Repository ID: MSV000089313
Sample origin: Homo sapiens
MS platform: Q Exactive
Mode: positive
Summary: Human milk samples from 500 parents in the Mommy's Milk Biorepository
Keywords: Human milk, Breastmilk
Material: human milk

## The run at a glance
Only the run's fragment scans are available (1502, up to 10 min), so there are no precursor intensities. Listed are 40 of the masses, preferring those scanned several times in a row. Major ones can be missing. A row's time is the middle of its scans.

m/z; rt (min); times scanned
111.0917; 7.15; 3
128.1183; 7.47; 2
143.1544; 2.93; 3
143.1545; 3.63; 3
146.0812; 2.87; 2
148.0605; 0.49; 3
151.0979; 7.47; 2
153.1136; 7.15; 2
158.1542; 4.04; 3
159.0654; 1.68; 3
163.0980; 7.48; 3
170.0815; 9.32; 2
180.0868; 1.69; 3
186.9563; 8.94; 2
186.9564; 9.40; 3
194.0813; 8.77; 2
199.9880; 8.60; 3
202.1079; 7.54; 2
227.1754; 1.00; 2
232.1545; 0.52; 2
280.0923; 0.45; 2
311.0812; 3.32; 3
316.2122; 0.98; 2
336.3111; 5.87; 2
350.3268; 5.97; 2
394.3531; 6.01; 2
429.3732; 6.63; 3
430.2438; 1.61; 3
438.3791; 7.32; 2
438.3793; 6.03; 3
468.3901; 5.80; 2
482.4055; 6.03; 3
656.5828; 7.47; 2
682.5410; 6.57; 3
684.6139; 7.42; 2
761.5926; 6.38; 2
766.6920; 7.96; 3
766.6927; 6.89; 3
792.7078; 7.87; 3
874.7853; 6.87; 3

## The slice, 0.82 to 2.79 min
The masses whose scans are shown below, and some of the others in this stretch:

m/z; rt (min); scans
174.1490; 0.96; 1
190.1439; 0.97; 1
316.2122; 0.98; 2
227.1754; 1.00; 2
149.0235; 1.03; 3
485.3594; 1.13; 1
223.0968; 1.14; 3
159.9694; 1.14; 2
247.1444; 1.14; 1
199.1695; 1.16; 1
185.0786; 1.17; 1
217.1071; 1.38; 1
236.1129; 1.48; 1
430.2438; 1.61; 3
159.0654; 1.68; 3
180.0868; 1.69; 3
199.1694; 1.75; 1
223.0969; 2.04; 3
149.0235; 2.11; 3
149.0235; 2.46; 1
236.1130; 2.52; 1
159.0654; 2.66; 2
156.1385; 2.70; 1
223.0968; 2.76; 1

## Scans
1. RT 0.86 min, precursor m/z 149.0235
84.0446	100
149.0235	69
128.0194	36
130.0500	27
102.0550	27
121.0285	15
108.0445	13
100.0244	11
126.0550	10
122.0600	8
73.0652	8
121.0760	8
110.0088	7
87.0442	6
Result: Tentative composition C8H5O3+. Possibly formed in the source. Some main peaks are unassigned, so the spectrum may be mixed.

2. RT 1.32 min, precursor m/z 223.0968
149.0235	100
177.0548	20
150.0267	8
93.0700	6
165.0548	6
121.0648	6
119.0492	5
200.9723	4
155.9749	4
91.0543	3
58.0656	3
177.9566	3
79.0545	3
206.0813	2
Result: Likely Diethyl phthalate, CCOC(=O)c1ccccc1C(=O)OCC or a close isomer (C12H14O4, [M+H]+). Likely class: Benzene and substituted derivatives.
Peak assignments: 93.0700 C7H9+ loss of C5H6O4; 119.0492 C8H7O+ loss of C4H8O3; 121.0648 C8H9O+ loss of C4H6O3; 149.0235 C8H5O3+ loss of C4H10O; 165.0548 C9H9O3+ loss of C3H6O; 177.0548 C10H9O3+ loss of C2H6O
Ranked candidates for C12H14O4 [M+H]+: Diethyl phthalate, CCOC(=O)c1ccccc1C(=O)OCC: 49%; other: 51%

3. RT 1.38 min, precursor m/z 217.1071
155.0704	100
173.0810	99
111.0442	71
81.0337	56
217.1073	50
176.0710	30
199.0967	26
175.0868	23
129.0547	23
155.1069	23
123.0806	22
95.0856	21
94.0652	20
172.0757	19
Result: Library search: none. No confident formula. Losses from the precursor: H2O to 199.0967. Small ions: 173.0810 C8H13O4+, 155.1069 C9H15O2+, 155.0704 C8H11O3+, 129.0547 C6H9O3+, 123.0806 C8H11O+, 111.0442 C6H7O2+, 95.0856 C7H11+, 94.0652 C6H8N+, 81.0337 C5H5O+.

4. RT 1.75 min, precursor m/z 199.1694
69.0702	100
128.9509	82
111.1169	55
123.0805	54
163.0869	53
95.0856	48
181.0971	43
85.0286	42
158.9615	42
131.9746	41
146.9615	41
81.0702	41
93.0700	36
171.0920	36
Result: Composition C12H23O2+; not identified further.

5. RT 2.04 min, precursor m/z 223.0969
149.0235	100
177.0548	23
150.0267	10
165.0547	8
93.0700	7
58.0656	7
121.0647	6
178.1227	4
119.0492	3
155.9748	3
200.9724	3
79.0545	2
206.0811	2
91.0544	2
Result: Likely Diethyl phthalate, CCOC(=O)c1ccccc1C(=O)OCC or a close isomer (C12H14O4, [M+H]+). Likely class: Benzene and substituted derivatives.
Peak assignments: 93.0700 C7H9+ loss of C5H6O4; 121.0647 C8H9O+ loss of C4H6O3; 149.0235 C8H5O3+ loss of C4H10O; 165.0547 C9H9O3+ loss of C3H6O; 177.0548 C10H9O3+ loss of C2H6O
Ranked candidates for C12H14O4 [M+H]+: Diethyl phthalate, CCOC(=O)c1ccccc1C(=O)OCC: 48%; other: 52%

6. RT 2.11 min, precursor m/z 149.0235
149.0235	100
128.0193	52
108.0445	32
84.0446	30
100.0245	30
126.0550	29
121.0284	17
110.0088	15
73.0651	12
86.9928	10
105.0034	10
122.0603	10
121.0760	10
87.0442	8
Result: Tentative composition C8H5O3+. This spectrum alone may not be enough to confirm it. Some main peaks are unassigned, so the spectrum may be mixed.

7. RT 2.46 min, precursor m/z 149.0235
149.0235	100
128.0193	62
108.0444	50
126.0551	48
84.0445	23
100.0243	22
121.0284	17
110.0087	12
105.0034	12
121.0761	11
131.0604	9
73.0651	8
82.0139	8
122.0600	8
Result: Tentative composition C8H5O3+. This spectrum alone may not be enough to confirm it. Some main peaks are unassigned, so the spectrum may be mixed.

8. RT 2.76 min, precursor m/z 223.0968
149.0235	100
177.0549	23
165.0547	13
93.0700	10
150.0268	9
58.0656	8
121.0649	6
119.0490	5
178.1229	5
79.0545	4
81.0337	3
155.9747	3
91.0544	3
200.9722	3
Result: Likely Diethyl phthalate, CCOC(=O)c1ccccc1C(=O)OCC or a close isomer (C12H14O4, [M+H]+).
Peak assignments: 79.0545 C6H7+ loss of C6H8O4; 93.0700 C7H9+ loss of C5H6O4; 119.0490 C8H7O+ loss of C4H8O3; 121.0649 C8H9O+ loss of C4H6O3; 149.0235 C8H5O3+ loss of C4H10O; 165.0547 C9H9O3+ loss of C3H6O; 177.0549 C10H9O3+ loss of C2H6O
Ranked candidates for C12H14O4 [M+H]+: Diethyl phthalate, CCOC(=O)c1ccccc1C(=O)OCC: 48%; other: 52%

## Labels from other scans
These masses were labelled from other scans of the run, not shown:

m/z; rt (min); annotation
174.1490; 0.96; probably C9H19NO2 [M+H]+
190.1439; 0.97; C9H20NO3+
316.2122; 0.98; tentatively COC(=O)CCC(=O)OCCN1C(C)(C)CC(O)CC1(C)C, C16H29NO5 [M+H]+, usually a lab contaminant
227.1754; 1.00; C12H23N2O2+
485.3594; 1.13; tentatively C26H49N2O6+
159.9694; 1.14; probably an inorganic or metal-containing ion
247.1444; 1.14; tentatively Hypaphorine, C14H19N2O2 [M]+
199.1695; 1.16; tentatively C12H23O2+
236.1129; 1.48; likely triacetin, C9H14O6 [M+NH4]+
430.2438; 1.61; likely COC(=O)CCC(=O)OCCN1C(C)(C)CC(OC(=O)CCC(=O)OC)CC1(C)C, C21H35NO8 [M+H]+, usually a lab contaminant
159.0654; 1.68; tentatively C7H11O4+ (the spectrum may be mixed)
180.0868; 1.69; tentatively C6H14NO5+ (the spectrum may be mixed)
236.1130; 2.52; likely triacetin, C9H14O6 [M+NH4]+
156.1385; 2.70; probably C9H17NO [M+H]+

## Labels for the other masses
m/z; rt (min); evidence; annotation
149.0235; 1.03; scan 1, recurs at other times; tentatively C8H5O3+ (the spectrum may be mixed) (perhaps background, or a peak's tail)
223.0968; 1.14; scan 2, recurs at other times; likely Diethyl phthalate or an isomer, C12H14O4 [M+H]+, usually a lab contaminant (perhaps background, or a peak's tail)
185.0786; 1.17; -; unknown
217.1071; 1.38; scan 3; unknown
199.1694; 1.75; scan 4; probably C12H23O2+
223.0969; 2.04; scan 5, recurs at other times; likely Diethyl phthalate or an isomer, C12H14O4 [M+H]+, usually a lab contaminant (perhaps background, or a peak's tail)
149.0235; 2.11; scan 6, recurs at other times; tentatively C8H5O3+ (the spectrum may be mixed) (perhaps background, or a peak's tail)
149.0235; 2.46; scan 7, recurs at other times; tentatively C8H5O3+ (the spectrum may be mixed) (perhaps background, or a peak's tail)
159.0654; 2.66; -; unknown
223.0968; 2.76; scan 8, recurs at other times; likely Diethyl phthalate or an isomer, C12H14O4 [M+H]+, usually a lab contaminant (perhaps background, or a peak's tail)